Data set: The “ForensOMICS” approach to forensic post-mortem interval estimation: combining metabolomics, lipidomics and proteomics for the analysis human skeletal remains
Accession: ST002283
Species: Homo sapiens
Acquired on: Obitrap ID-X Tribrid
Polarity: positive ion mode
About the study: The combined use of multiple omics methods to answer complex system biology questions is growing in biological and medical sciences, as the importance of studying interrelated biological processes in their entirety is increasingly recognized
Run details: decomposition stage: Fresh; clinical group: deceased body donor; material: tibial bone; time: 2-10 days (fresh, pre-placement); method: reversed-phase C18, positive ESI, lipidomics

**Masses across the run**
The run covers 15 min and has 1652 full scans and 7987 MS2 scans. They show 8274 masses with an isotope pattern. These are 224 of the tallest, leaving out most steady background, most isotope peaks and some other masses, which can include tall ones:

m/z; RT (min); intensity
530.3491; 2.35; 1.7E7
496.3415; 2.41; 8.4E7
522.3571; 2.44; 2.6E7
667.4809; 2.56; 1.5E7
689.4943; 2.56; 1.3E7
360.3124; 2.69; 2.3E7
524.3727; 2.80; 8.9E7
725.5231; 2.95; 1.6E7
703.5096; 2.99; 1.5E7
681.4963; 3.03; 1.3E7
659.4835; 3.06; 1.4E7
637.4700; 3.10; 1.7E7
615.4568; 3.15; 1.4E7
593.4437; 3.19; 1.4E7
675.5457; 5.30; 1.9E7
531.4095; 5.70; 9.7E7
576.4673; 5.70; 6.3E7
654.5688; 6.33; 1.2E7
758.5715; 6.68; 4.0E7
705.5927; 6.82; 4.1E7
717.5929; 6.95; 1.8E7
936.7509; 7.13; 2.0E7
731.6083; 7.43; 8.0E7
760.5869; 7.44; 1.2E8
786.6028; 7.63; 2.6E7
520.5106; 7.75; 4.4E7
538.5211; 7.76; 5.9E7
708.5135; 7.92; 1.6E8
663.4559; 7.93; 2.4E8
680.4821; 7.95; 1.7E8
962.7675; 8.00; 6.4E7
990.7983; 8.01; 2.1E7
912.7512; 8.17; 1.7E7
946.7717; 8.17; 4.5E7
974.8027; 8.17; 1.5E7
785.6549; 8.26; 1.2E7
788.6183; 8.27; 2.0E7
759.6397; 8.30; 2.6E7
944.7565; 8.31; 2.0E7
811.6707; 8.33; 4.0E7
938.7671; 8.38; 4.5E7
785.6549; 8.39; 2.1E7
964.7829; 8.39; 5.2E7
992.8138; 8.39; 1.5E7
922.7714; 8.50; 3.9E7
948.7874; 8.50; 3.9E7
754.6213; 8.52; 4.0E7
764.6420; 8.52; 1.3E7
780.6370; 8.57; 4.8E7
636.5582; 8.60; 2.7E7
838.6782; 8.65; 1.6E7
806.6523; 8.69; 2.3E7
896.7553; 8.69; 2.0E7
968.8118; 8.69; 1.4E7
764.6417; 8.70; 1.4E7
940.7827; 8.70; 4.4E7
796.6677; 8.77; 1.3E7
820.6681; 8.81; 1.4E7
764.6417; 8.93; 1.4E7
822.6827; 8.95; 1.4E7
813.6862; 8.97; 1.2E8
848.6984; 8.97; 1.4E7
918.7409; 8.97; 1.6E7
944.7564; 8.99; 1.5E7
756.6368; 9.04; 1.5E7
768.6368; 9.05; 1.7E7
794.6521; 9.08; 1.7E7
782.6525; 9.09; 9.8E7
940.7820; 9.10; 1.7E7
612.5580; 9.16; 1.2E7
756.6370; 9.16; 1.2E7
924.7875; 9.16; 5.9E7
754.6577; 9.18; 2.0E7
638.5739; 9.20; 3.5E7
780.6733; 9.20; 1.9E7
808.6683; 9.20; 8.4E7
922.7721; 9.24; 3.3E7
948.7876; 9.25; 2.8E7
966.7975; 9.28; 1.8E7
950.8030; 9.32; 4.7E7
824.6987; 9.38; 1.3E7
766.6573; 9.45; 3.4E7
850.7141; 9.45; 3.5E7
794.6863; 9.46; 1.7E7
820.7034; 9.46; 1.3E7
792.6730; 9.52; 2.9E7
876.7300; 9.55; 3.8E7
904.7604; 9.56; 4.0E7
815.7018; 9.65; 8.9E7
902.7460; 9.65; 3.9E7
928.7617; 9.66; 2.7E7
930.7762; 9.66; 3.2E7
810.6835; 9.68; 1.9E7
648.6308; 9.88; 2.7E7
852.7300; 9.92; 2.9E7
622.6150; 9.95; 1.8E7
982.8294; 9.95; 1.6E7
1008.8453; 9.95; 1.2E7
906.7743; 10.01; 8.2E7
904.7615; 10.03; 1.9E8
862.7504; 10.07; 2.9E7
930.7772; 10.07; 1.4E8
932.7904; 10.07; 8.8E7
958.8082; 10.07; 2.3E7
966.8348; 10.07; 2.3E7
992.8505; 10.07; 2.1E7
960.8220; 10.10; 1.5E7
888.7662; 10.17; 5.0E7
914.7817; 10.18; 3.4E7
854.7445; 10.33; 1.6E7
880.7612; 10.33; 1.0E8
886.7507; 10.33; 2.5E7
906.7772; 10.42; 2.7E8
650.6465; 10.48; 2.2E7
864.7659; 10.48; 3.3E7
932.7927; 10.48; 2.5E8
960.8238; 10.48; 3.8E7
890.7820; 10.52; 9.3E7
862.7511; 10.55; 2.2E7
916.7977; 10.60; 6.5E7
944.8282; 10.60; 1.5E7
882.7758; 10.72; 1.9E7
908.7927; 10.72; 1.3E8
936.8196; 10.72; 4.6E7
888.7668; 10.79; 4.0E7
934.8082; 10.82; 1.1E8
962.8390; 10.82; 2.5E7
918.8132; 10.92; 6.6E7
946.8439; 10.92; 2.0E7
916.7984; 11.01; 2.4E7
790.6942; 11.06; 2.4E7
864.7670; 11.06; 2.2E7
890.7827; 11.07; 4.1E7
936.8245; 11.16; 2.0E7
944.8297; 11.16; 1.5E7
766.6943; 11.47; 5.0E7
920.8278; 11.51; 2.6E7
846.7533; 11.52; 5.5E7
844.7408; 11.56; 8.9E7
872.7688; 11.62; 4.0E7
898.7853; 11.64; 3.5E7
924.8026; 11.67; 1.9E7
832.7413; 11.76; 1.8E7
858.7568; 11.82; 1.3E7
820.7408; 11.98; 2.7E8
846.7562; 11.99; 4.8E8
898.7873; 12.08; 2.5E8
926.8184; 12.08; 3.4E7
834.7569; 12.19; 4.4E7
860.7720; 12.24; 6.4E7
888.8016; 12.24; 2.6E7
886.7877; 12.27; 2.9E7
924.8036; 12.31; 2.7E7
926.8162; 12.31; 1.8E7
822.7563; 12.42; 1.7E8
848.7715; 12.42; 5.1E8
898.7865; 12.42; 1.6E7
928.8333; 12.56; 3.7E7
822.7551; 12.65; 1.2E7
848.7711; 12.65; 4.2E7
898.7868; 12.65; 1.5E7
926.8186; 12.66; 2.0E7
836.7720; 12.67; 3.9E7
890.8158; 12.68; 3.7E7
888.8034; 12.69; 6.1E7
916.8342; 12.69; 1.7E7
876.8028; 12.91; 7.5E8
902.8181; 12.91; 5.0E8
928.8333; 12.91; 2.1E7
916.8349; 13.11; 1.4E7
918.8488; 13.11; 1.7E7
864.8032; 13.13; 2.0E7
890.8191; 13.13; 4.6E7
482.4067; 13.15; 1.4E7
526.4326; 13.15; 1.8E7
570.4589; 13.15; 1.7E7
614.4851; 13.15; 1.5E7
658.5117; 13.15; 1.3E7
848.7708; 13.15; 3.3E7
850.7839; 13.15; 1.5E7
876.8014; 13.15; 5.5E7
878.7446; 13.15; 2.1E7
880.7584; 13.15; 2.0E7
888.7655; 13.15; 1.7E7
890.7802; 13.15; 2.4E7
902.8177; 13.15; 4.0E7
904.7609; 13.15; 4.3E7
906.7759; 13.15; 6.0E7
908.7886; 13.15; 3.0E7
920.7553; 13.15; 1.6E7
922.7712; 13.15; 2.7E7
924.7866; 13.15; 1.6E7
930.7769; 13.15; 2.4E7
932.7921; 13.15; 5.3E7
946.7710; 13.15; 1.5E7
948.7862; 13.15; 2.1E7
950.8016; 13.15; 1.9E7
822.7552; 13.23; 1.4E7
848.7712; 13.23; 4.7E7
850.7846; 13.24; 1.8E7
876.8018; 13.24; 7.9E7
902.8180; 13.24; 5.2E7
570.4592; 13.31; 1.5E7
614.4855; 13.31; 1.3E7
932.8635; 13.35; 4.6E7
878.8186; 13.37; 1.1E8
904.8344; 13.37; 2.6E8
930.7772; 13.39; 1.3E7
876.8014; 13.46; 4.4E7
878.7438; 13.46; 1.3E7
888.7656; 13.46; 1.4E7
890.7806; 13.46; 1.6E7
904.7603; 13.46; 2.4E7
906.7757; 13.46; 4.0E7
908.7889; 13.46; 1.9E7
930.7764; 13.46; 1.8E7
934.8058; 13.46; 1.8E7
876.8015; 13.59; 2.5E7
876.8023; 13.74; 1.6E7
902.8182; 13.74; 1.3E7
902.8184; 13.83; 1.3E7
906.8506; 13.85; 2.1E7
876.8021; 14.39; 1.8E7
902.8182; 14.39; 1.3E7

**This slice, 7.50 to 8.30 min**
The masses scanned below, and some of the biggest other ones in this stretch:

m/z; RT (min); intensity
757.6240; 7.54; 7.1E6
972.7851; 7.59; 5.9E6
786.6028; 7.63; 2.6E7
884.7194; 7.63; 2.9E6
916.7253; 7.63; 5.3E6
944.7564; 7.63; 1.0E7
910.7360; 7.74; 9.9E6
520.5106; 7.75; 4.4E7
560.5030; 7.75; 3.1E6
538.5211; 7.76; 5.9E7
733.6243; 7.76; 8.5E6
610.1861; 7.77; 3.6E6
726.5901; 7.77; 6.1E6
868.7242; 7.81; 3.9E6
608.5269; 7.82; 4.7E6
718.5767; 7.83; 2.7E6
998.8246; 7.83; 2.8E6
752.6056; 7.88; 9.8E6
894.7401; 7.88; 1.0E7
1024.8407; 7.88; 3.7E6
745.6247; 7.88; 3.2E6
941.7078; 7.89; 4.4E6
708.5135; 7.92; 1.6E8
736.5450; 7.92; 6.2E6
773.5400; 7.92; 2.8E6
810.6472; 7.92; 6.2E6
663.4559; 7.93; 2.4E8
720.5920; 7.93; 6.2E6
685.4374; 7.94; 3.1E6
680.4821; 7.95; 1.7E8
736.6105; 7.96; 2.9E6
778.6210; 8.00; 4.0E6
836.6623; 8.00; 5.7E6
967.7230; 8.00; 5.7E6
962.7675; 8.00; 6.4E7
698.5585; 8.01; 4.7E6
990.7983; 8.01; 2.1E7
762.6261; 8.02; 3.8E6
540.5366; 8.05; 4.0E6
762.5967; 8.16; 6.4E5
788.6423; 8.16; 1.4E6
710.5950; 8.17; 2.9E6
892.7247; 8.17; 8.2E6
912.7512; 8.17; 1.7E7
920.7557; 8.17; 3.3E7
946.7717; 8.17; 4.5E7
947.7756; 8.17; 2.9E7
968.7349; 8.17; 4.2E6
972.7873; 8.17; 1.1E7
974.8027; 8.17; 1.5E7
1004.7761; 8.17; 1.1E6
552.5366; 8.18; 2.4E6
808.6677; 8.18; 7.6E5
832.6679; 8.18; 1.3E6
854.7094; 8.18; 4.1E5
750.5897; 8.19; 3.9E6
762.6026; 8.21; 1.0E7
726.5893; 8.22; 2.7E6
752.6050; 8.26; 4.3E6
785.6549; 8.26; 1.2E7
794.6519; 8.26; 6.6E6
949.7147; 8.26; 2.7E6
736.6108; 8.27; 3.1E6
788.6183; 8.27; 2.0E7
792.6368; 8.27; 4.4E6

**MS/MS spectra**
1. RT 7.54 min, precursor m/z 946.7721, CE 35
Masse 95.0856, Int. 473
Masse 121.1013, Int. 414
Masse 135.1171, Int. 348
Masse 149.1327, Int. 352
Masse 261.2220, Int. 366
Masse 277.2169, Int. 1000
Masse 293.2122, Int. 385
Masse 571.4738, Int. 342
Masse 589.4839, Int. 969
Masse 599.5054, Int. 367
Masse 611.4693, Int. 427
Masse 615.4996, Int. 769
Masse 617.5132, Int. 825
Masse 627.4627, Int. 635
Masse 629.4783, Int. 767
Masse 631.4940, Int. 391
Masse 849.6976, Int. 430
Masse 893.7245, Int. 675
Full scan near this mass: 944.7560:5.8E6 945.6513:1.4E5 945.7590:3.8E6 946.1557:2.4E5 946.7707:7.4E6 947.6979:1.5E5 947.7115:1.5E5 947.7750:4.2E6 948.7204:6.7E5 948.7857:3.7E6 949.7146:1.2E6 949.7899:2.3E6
Best ion formula, uncertain: C57H104NO9+.
Annotated peaks: m/z 893.7245 C57H97O7+; m/z 849.6976 C55H93O6+; m/z 631.4940 C39H67O6+; m/z 629.4783 C39H65O6+; m/z 617.5132 C39H69O5+; m/z 615.4996 C39H67O5+; m/z 599.5054 C39H67O4+; m/z 589.4839 C37H65O5+; m/z 571.4738 C37H63O4+; m/z 293.2122 C18H29O3+; m/z 277.2169 C18H29O2+; m/z 261.2220 C18H29O+; m/z 149.1327 C11H17+; m/z 95.0856 C7H11+

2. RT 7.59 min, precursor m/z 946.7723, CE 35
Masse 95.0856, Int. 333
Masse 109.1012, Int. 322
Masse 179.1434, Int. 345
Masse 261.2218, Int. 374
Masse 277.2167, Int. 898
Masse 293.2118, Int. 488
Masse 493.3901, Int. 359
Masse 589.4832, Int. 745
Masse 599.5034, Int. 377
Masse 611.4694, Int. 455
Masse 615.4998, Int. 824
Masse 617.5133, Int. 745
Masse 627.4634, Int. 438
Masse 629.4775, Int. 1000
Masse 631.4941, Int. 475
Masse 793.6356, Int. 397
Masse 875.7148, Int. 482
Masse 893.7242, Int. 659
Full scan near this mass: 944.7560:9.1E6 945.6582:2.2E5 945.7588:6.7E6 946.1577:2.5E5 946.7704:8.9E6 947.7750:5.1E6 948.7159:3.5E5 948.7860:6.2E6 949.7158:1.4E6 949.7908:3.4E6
Best ion formula, uncertain: C57H104NO9+.
Annotated peaks: m/z 893.7242 C57H97O7+; m/z 875.7148 C57H95O6+; m/z 631.4941 C39H67O6+; m/z 629.4775 C39H65O6+; m/z 617.5133 C39H69O5+; m/z 615.4998 C39H67O5+; m/z 599.5034 C39H67O4+; m/z 589.4832 C37H65O5+; m/z 493.3901 C30H53O5+; m/z 293.2118 C18H29O3+; m/z 277.2167 C18H29O2+; m/z 261.2218 C18H29O+; m/z 179.1434 C12H19O+; m/z 109.1012 C8H13+; m/z 95.0856 C7H11+

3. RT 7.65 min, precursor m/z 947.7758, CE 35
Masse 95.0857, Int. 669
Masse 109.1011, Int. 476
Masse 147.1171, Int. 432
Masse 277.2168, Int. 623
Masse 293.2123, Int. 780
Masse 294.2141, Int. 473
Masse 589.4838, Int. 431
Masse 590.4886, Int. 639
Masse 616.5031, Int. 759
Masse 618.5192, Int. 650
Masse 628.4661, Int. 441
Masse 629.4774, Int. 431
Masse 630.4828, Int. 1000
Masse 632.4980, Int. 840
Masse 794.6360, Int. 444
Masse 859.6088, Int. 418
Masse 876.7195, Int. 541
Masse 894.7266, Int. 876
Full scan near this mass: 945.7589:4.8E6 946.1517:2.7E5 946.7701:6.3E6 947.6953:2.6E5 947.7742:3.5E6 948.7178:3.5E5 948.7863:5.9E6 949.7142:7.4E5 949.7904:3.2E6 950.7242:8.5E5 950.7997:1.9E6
Best ion formula, uncertain: C57H104NO9+. What was isolated is the M+1 isotope of that ion. Confidence 0.70.

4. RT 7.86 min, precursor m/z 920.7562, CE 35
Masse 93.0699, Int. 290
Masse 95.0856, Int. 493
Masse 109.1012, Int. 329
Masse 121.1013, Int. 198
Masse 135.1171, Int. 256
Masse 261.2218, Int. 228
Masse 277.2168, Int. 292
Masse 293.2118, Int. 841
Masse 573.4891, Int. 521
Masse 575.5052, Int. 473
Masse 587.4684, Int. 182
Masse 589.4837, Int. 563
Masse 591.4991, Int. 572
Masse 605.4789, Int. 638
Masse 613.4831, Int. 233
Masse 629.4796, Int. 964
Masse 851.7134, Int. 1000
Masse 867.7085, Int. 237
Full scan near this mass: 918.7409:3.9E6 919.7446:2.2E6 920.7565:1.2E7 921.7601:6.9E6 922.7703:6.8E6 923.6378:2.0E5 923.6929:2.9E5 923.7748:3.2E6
Best ion formula, uncertain: C55H102NO9+. Confidence 0.71.
Annotated peaks: m/z 867.7085 C55H95O7+; m/z 605.4789 C37H65O6+; m/z 591.4991 C37H67O5+; m/z 589.4837 C37H65O5+; m/z 587.4684 C37H63O5+; m/z 575.5052 C37H67O4+; m/z 573.4891 C37H65O4+; m/z 293.2118 C18H29O3+; m/z 277.2168 C18H29O2+; m/z 261.2218 C18H29O+; m/z 109.1012 C8H13+; m/z 95.0856 C7H11+; m/z 93.0699 C7H9+

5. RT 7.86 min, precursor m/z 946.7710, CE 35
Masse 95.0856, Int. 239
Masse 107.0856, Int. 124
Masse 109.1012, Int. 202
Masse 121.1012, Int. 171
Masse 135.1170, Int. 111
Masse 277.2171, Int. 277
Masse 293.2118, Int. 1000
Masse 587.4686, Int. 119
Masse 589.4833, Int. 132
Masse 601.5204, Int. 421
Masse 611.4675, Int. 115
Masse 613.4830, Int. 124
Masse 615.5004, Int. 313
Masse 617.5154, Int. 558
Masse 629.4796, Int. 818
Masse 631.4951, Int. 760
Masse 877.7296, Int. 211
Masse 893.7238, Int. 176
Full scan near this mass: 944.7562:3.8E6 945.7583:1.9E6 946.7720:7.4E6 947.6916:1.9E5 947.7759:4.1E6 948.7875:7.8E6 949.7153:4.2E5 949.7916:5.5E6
Best ion formula, uncertain: C57H104NO9+.
Annotated peaks: m/z 893.7238 C57H97O7+; m/z 631.4951 C39H67O6+; m/z 629.4796 C39H65O6+; m/z 617.5154 C39H69O5+; m/z 615.5004 C39H67O5+; m/z 613.4830 C39H65O5+; m/z 601.5204 C39H69O4+; m/z 589.4833 C37H65O5+; m/z 587.4686 C37H63O5+; m/z 293.2118 C18H29O3+; m/z 277.2171 C18H29O2+; m/z 109.1012 C8H13+; m/z 107.0856 C8H11+; m/z 95.0856 C7H11+

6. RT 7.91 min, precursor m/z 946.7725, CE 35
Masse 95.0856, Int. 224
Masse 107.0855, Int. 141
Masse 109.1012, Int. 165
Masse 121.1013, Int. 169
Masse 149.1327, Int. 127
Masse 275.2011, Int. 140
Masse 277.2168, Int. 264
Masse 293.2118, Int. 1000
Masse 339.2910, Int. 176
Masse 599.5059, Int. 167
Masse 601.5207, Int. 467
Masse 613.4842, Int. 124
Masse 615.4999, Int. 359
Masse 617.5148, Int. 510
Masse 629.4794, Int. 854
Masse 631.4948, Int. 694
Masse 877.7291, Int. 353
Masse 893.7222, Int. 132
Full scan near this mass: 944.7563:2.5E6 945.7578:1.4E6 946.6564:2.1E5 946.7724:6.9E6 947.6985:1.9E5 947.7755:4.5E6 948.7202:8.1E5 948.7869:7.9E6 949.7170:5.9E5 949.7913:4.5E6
Best ion formula, uncertain: C57H104NO9+.
Annotated peaks: m/z 893.7222 C57H97O7+; m/z 631.4948 C39H67O6+; m/z 629.4794 C39H65O6+; m/z 617.5148 C39H69O5+; m/z 615.4999 C39H67O5+; m/z 613.4842 C39H65O5+; m/z 601.5207 C39H69O4+; m/z 599.5059 C39H67O4+; m/z 339.2910 C21H39O3+; m/z 293.2118 C18H29O3+; m/z 277.2168 C18H29O2+; m/z 275.2011 C18H27O2+; m/z 149.1327 C11H17+; m/z 109.1012 C8H13+; m/z 107.0855 C8H11+; m/z 95.0856 C7H11+

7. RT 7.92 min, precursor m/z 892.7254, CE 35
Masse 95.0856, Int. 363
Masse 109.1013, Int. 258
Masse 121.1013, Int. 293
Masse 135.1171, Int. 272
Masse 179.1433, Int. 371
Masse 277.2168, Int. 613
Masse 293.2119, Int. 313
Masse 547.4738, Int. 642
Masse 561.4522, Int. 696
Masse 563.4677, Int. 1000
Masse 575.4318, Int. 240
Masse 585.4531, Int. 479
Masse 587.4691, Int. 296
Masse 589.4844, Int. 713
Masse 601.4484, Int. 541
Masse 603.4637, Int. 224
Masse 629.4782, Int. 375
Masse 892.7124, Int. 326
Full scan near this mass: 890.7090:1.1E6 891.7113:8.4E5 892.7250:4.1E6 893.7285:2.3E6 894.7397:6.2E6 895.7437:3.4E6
Fragments with one fitting formula: 109.1013 C8H13+, 95.0856 C7H11+. Formula: undetermined. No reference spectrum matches.

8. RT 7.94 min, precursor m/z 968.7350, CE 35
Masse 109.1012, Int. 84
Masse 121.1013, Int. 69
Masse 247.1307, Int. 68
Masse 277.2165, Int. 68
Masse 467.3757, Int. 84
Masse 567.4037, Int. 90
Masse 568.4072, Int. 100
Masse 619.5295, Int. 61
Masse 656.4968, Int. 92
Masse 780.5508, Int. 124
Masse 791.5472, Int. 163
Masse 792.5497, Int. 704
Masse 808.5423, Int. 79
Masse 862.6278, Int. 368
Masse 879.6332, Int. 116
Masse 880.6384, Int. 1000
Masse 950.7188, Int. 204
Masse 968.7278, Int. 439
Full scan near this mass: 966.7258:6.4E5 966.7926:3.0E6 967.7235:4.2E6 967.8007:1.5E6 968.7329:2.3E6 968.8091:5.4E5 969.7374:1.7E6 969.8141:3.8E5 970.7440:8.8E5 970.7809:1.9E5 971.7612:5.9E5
Fragments with one fitting formula: 109.1012 C8H13+. Formula: undetermined. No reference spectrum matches.

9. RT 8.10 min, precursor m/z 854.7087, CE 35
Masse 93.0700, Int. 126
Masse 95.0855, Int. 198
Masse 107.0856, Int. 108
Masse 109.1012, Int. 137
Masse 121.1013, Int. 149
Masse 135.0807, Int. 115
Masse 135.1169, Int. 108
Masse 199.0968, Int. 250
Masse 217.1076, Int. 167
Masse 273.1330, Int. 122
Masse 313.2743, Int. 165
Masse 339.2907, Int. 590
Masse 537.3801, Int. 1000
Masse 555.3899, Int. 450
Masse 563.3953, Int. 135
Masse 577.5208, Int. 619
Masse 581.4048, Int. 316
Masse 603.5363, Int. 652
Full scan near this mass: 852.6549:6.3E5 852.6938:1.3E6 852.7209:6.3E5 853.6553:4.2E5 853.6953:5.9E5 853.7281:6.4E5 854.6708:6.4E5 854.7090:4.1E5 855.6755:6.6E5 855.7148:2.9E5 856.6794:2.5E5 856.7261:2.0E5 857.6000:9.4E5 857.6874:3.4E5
Best ion formula, uncertain: C50H96NO9+. Confidence 0.58. The spectrum may be mixed.
Annotated peaks: m/z 603.5363 C39H71O4+; m/z 577.5208 C37H69O4+; m/z 555.3899 C31H55O8+; m/z 339.2907 C21H39O3+; m/z 313.2743 C19H37O3+; m/z 273.1330 C13H21O6+; m/z 217.1076 C10H17O5+; m/z 199.0968 C10H15O4+; m/z 135.0807 C9H11O+; m/z 109.1012 C8H13+; m/z 107.0856 C8H11+; m/z 95.0855 C7H11+; m/z 93.0700 C7H9+

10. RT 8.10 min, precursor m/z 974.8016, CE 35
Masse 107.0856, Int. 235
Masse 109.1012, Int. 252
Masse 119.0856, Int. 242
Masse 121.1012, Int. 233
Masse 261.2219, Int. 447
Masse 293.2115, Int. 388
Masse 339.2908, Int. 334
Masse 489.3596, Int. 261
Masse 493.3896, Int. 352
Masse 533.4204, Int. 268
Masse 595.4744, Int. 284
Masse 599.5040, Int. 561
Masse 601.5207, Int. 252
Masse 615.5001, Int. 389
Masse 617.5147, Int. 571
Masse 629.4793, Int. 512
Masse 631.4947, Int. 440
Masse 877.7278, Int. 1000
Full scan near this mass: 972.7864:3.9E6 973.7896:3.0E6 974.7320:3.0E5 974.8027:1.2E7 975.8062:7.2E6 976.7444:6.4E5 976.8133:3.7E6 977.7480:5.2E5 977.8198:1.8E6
Fragments with one fitting formula: 119.0856 C9H11+, 109.1012 C8H13+, 107.0856 C8H11+. Formula: undetermined. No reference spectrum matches.

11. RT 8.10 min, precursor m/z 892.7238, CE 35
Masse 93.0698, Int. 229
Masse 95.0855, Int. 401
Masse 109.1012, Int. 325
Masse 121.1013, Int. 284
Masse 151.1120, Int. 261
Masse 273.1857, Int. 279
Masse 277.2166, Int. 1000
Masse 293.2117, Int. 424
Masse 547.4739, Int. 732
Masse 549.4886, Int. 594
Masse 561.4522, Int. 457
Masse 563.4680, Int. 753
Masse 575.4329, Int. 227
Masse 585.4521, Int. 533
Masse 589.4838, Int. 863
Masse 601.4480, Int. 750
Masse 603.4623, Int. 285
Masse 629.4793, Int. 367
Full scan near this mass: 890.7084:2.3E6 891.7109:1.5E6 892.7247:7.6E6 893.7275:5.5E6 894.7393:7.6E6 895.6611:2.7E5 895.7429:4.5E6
Fragments with one fitting formula: 151.1120 C10H15O+, 109.1012 C8H13+, 95.0855 C7H11+, 93.0698 C7H9+. Formula: undetermined. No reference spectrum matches.

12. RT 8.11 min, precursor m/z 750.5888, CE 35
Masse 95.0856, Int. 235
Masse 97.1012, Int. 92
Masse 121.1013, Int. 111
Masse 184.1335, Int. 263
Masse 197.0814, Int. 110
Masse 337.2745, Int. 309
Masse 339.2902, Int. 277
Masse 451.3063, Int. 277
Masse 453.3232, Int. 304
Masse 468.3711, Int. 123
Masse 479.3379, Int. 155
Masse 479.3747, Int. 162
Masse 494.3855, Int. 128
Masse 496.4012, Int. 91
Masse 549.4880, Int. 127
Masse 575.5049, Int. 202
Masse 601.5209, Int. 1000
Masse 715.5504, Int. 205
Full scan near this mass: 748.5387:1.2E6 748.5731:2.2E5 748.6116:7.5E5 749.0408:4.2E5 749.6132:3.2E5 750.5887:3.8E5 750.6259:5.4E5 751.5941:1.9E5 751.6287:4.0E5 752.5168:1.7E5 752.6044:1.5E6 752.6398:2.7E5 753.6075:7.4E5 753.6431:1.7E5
Composition C44H80NO8+; not identified further. Confidence 0.99.
Annotated peaks: m/z 715.5504 C44H75O7+; m/z 601.5209 C39H69O4+; m/z 575.5049 C37H67O4+; m/z 549.4880 C35H65O4+; m/z 496.4012 C29H54NO5+; m/z 494.3855 C29H52NO5+; m/z 479.3747 C29H51O5+; m/z 479.3379 C28H47O6+; m/z 453.3232 C26H45O6+; m/z 451.3063 C26H43O6+; m/z 339.2902 C21H39O3+; m/z 337.2745 C21H37O3+; m/z 197.0814 C10H13O4+; m/z 184.1335 C10H18NO2+; m/z 97.1012 C7H13+; m/z 95.0856 C7H11+

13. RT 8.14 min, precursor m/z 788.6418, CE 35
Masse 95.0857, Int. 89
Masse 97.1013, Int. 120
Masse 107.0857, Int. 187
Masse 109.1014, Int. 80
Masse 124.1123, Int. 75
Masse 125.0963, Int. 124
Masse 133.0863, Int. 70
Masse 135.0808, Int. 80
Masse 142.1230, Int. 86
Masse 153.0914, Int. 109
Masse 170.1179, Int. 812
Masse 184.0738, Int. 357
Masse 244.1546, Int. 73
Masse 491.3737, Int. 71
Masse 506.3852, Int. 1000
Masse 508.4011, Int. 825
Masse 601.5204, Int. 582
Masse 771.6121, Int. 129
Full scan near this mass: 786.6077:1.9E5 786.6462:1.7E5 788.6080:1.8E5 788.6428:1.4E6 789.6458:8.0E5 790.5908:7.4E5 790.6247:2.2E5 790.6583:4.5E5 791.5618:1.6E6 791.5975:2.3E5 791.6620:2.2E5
Neutral losses: NH3 to 771.6121. Fragments with one fitting formula: 170.1179 C9H16NO2+, 142.1230 C8H16NO+, 135.0808 C9H11O+, 133.0863 C6H13O3+, 125.0963 C8H13O+, 124.1123 C8H14N+, 109.1014 C8H13+, 107.0857 C8H11+, 97.1013 C7H13+, 95.0857 C7H11+. Formula: undetermined. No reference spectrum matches.

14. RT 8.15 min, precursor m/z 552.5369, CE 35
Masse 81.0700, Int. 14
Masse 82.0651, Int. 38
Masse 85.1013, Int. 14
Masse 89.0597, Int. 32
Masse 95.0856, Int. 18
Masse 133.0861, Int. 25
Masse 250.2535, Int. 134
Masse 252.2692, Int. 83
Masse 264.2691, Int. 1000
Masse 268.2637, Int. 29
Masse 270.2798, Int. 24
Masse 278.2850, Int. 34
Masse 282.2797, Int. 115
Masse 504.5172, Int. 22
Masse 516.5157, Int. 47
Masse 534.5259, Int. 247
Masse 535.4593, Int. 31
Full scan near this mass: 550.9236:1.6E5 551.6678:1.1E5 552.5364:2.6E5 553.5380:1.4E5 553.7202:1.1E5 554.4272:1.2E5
[M+H]+ of Cer 18:1;O2/17:0, C35H69NO3 (rule-based lipid annotation).
Annotated peaks: m/z 534.5259 C35H68NO2+; m/z 516.5157 C35H66NO+; m/z 282.2797 C18H36NO+; m/z 264.2691 C18H34N+; m/z 252.2692 C17H34N+; m/z 250.2535 C17H32N+

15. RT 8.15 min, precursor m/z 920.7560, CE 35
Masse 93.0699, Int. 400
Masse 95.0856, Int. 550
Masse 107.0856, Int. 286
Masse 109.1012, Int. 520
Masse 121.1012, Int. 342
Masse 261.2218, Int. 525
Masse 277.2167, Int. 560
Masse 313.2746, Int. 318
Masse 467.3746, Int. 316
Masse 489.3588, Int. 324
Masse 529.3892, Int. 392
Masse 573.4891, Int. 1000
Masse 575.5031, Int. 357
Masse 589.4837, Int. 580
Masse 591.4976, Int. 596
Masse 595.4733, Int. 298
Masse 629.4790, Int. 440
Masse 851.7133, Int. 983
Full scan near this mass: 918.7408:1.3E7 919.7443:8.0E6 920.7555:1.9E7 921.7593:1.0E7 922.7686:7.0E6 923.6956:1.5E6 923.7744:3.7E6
Best ion formula, uncertain: C55H102NO9+.
Annotated peaks: m/z 591.4976 C37H67O5+; m/z 589.4837 C37H65O5+; m/z 575.5031 C37H67O4+; m/z 573.4891 C37H65O4+; m/z 489.3588 C30H49O5+; m/z 467.3746 C28H51O5+; m/z 313.2746 C19H37O3+; m/z 277.2167 C18H29O2+; m/z 261.2218 C18H29O+; m/z 109.1012 C8H13+; m/z 107.0856 C8H11+; m/z 95.0856 C7H11+; m/z 93.0699 C7H9+

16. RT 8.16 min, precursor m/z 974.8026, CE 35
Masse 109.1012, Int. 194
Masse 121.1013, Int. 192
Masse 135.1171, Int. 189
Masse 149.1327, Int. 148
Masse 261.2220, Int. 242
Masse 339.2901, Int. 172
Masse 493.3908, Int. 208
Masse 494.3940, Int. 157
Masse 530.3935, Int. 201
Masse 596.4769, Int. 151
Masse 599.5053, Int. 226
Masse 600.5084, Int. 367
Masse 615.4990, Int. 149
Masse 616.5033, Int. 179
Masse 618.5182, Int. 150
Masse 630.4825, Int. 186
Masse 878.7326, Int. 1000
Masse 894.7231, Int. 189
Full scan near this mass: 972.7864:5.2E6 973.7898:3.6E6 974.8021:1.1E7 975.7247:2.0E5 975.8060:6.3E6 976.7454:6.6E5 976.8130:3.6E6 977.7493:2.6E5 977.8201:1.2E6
Fragments with one fitting formula: 149.1327 C11H17+, 109.1012 C8H13+. Formula: undetermined. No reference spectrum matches.

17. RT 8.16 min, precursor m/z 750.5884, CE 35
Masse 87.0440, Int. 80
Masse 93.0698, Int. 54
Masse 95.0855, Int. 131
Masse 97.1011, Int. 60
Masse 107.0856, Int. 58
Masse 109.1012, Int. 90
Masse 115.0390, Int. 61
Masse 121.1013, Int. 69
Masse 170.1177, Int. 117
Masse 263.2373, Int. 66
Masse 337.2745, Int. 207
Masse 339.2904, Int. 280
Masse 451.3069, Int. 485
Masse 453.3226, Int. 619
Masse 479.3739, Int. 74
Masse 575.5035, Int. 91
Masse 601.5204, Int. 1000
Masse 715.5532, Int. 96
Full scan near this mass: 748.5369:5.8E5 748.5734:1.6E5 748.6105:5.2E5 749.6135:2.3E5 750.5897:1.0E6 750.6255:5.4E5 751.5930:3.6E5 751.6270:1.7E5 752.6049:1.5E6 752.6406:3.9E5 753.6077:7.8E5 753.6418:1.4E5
Best ion formula, uncertain: C44H80NO8+.
Annotated peaks: m/z 715.5532 C44H75O7+; m/z 601.5204 C39H69O4+; m/z 575.5035 C37H67O4+; m/z 479.3739 C29H51O5+; m/z 453.3226 C26H45O6+; m/z 451.3069 C26H43O6+; m/z 339.2904 C21H39O3+; m/z 337.2745 C21H37O3+; m/z 263.2373 C18H31O+; m/z 170.1177 C9H16NO2+; m/z 115.0390 C5H7O3+; m/z 109.1012 C8H13+; m/z 107.0856 C8H11+; m/z 97.1011 C7H13+; m/z 95.0855 C7H11+; m/z 93.0698 C7H9+; m/z 87.0440 C4H7O2+

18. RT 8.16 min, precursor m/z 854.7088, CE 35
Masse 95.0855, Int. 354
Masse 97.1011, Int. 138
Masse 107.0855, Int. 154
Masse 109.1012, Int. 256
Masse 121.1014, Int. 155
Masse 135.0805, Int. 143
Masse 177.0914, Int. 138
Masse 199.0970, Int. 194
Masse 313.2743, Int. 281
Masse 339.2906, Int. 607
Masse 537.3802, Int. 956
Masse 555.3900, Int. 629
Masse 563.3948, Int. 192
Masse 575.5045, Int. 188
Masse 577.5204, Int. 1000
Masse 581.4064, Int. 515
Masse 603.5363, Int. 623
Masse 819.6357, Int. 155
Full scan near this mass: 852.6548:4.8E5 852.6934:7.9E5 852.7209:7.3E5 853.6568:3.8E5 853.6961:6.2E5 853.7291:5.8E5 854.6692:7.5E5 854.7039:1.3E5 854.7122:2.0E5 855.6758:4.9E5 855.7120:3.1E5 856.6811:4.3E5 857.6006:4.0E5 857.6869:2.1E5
Fragments with one fitting formula: 135.0805 C9H11O+, 109.1012 C8H13+, 107.0855 C8H11+, 97.1011 C7H13+, 95.0855 C7H11+. Formula: undetermined. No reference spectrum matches. The spectrum may be mixed.

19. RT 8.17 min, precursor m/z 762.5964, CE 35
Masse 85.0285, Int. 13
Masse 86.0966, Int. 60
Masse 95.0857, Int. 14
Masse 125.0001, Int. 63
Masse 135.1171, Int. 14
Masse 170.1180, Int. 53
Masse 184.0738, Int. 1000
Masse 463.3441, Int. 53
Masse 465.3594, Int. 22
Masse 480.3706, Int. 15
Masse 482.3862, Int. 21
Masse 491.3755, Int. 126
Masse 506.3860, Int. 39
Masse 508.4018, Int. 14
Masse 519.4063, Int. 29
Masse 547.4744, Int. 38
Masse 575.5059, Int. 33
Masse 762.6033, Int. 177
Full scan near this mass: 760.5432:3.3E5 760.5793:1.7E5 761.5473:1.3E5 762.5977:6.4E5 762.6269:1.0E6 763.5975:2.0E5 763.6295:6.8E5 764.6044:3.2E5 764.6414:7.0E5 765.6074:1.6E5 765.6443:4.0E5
A weak lead: PC 34:1, C42H82NO8P, [M+H]+. What was isolated is the M+2 isotope of that ion. Confidence 0.69. The spectrum may be mixed.

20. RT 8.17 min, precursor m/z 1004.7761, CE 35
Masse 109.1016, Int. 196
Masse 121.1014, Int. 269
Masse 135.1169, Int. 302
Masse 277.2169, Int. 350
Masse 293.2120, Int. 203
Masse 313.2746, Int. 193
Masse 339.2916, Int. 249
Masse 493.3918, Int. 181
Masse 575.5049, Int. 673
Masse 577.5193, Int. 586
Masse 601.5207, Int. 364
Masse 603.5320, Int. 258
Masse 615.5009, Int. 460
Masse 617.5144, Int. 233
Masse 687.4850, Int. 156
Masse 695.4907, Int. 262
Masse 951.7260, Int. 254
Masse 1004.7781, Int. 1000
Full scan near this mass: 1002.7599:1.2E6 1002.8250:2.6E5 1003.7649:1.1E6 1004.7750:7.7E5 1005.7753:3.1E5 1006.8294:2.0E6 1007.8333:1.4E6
Fragments with one fitting formula: 109.1016 C8H13+. Formula: undetermined. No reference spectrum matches.

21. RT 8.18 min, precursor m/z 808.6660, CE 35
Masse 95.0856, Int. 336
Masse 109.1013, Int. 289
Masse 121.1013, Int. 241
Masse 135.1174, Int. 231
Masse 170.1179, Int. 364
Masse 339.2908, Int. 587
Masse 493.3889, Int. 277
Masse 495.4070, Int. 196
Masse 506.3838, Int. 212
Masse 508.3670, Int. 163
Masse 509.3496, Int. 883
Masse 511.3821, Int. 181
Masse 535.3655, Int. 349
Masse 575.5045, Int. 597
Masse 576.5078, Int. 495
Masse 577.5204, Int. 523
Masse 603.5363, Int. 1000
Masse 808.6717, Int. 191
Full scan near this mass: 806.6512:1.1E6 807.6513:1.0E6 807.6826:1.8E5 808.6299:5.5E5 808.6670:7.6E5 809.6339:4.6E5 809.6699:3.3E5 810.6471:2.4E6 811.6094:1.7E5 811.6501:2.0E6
Best ion formula, uncertain: C48H90NO8+. A better scan would help confirm this. Confidence 0.74.
Annotated peaks: m/z 808.6717 C48H90NO8+ (precursor); m/z 603.5363 C39H71O4+; m/z 577.5204 C37H69O4+; m/z 575.5045 C37H67O4+; m/z 509.3496 C29H49O7+; m/z 506.3838 C30H52NO5+; m/z 495.4070 C30H55O5+; m/z 493.3889 C30H53O5+; m/z 339.2908 C21H39O3+; m/z 170.1179 C9H16NO2+; m/z 109.1013 C8H13+; m/z 95.0856 C7H11+

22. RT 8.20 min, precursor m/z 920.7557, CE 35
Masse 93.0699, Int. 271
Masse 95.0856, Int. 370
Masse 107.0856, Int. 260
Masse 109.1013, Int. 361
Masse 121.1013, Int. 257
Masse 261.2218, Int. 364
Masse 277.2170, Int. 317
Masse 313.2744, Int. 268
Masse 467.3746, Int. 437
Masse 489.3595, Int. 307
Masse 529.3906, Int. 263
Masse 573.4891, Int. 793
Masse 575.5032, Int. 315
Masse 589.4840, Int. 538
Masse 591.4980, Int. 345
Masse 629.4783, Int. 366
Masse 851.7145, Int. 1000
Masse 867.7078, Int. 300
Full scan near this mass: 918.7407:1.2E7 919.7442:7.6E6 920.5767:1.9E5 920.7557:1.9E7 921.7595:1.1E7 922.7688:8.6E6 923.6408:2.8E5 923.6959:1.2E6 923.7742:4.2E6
Best ion formula, uncertain: C55H102NO9+. Confidence 0.71.
Annotated peaks: m/z 867.7078 C55H95O7+; m/z 591.4980 C37H67O5+; m/z 589.4840 C37H65O5+; m/z 575.5032 C37H67O4+; m/z 573.4891 C37H65O4+; m/z 489.3595 C30H49O5+; m/z 467.3746 C28H51O5+; m/z 313.2744 C19H37O3+; m/z 277.2170 C18H29O2+; m/z 261.2218 C18H29O+; m/z 109.1013 C8H13+; m/z 107.0856 C8H11+; m/z 95.0856 C7H11+; m/z 93.0699 C7H9+

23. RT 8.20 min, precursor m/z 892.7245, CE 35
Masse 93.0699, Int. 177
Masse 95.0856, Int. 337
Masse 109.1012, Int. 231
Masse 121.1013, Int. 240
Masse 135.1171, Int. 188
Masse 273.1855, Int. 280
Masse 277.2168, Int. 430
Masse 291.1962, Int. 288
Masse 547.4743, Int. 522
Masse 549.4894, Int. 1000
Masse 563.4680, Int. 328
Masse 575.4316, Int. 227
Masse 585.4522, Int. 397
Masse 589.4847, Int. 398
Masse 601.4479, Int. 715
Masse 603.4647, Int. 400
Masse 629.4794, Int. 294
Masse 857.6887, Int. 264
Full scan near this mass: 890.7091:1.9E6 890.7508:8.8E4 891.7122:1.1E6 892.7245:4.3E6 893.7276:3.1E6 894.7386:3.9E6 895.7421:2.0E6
Neutral losses: H2O + NH3 to 857.6887. Fragments with one fitting formula: 109.1012 C8H13+, 95.0856 C7H11+, 93.0699 C7H9+. Formula: undetermined. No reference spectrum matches.

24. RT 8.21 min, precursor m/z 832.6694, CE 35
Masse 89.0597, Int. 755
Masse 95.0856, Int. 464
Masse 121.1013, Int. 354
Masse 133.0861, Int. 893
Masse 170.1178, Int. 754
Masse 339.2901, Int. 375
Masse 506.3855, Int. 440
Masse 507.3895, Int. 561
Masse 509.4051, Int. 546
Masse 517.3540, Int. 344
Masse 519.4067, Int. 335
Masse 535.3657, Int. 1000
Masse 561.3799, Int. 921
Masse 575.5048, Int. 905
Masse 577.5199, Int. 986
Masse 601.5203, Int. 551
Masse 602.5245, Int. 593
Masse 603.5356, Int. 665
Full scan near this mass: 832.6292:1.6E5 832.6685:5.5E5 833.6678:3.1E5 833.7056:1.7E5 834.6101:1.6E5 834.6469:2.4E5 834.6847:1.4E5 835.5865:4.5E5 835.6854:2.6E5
Fragments with one fitting formula: 170.1178 C9H16NO2+, 133.0861 C6H13O3+, 95.0856 C7H11+, 89.0597 C4H9O2+. Often a marker: 133.0861 (polyethylene glycol unit), 89.0597 (polyethylene glycol unit); isomers are possible. Formula: undetermined. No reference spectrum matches.

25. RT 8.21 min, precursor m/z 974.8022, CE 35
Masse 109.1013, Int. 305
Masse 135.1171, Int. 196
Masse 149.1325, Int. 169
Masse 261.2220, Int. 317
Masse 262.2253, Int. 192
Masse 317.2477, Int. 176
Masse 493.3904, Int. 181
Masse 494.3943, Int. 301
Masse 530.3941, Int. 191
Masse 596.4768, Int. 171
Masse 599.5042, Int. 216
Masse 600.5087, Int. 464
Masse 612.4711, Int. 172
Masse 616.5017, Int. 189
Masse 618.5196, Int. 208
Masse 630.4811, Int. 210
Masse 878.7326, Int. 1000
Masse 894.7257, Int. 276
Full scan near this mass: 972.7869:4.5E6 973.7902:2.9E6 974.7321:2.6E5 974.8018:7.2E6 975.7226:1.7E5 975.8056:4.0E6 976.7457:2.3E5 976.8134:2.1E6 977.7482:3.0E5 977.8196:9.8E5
Fragments with one fitting formula: 149.1325 C11H17+, 109.1013 C8H13+. Formula: undetermined. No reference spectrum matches.

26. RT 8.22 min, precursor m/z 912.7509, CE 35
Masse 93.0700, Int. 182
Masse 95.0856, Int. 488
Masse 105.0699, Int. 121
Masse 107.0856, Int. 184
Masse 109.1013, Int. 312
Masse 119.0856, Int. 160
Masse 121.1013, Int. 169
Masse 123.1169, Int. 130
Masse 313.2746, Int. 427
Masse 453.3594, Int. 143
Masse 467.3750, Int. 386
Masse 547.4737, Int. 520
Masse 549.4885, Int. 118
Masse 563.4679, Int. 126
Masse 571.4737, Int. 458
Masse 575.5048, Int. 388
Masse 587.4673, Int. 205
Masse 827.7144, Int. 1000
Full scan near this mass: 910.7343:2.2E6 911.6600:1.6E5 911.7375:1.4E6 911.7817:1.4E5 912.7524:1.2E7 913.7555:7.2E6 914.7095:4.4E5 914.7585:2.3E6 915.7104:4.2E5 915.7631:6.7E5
Fragments with one fitting formula: 123.1169 C9H15+, 119.0856 C9H11+, 109.1013 C8H13+, 107.0856 C8H11+, 105.0699 C8H9+, 95.0856 C7H11+, 93.0700 C7H9+. Formula: undetermined. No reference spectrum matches.

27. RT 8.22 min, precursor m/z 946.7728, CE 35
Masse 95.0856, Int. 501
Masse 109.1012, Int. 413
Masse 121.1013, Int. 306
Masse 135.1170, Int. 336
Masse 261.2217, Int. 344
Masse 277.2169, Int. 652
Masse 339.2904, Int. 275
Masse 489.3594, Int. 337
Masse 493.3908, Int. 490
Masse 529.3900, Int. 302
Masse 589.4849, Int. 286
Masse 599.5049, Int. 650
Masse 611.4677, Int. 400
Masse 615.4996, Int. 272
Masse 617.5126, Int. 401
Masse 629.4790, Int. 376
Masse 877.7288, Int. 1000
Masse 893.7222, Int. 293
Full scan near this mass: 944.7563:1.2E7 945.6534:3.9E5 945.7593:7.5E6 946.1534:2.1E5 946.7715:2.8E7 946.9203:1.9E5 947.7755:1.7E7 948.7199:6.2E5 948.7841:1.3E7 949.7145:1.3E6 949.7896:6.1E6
Best ion formula, uncertain: C57H104NO9+. Confidence 0.72.
Annotated peaks: m/z 893.7222 C57H97O7+; m/z 629.4790 C39H65O6+; m/z 617.5126 C39H69O5+; m/z 615.4996 C39H67O5+; m/z 599.5049 C39H67O4+; m/z 589.4849 C37H65O5+; m/z 529.3900 C33H53O5+; m/z 493.3908 C30H53O5+; m/z 489.3594 C30H49O5+; m/z 339.2904 C21H39O3+; m/z 277.2169 C18H29O2+; m/z 261.2217 C18H29O+; m/z 109.1012 C8H13+; m/z 95.0856 C7H11+

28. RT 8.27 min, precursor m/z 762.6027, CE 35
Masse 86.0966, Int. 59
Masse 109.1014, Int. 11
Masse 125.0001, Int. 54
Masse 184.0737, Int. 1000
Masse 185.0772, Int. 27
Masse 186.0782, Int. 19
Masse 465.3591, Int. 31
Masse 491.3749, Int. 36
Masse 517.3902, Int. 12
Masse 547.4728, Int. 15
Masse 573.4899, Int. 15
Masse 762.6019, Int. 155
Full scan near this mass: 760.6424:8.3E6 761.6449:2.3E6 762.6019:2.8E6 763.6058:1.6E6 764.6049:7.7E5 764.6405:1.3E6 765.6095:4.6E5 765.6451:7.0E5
Lipid: PC 34:0 (C42H84NO8P, [M+H]+).
Annotated peaks: m/z 762.6019 C42H85NO8P+ (precursor); m/z 184.0737 C5H15NO4P+; m/z 125.0001 C2H6O4P+; m/z 86.0966 C5H12N+

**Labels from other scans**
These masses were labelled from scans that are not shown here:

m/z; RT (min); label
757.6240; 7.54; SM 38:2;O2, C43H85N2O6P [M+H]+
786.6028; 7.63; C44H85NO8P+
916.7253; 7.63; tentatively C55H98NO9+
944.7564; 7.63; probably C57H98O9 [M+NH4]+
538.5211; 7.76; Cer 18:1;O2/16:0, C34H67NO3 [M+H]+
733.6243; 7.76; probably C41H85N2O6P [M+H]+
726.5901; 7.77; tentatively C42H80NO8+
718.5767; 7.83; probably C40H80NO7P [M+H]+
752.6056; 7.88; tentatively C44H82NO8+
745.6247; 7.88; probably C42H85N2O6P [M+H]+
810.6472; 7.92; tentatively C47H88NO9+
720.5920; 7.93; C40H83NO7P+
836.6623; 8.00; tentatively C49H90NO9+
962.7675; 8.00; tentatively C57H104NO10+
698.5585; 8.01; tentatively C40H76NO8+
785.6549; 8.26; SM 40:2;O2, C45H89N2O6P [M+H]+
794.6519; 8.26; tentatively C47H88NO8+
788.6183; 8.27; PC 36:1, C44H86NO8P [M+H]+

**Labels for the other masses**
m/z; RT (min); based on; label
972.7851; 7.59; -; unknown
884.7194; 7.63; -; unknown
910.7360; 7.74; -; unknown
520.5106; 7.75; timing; probably [M+H-H2O]+ of the molecule that gives 538.5211 (Cer 18:1;O2/16:0)
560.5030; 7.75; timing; probably [M+Na]+ of the molecule that gives 538.5211 (Cer 18:1;O2/16:0)
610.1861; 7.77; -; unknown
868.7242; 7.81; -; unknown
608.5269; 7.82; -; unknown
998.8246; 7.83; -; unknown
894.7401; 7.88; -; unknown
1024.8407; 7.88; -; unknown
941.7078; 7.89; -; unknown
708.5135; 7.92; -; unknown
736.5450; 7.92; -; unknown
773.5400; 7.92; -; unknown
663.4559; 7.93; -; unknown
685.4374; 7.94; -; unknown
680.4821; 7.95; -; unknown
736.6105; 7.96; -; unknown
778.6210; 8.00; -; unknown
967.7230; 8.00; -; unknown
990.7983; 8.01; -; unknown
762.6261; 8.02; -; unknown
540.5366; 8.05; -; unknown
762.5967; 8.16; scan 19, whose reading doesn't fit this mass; unknown
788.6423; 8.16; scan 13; unknown
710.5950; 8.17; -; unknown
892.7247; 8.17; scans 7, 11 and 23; unknown
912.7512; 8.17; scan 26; unknown
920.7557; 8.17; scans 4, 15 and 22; tentatively C55H102NO9+
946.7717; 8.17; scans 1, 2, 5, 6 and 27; tentatively C57H104NO9+
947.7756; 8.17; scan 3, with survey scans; probably an isotope peak of 946.7717
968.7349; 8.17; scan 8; unknown
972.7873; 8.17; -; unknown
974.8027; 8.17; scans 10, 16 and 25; unknown
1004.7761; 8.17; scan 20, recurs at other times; unknown (perhaps background, or a peak's tail)
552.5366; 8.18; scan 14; Cer 18:1;O2/17:0, C35H69NO3 [M+H]+
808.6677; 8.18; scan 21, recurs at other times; tentatively C48H90NO8+ (perhaps background, or a peak's tail)
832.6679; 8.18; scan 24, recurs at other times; unknown (perhaps background, or a peak's tail)
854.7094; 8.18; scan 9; tentatively C50H96NO9+ (the spectrum may be mixed)
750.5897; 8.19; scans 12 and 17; C44H80NO8+
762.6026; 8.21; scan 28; PC 34:0, C42H84NO8P [M+H]+
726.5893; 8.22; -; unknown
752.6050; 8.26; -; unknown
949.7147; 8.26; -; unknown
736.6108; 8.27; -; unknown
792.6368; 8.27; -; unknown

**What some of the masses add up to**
- At 7.76 min, 3 masses probably come from one molecule, Cer 18:1;O2/16:0 (C34H67NO3): 538.5211 [M+H]+, 560.5030 [M+Na]+ and 520.5106 [M+H-H2O]+.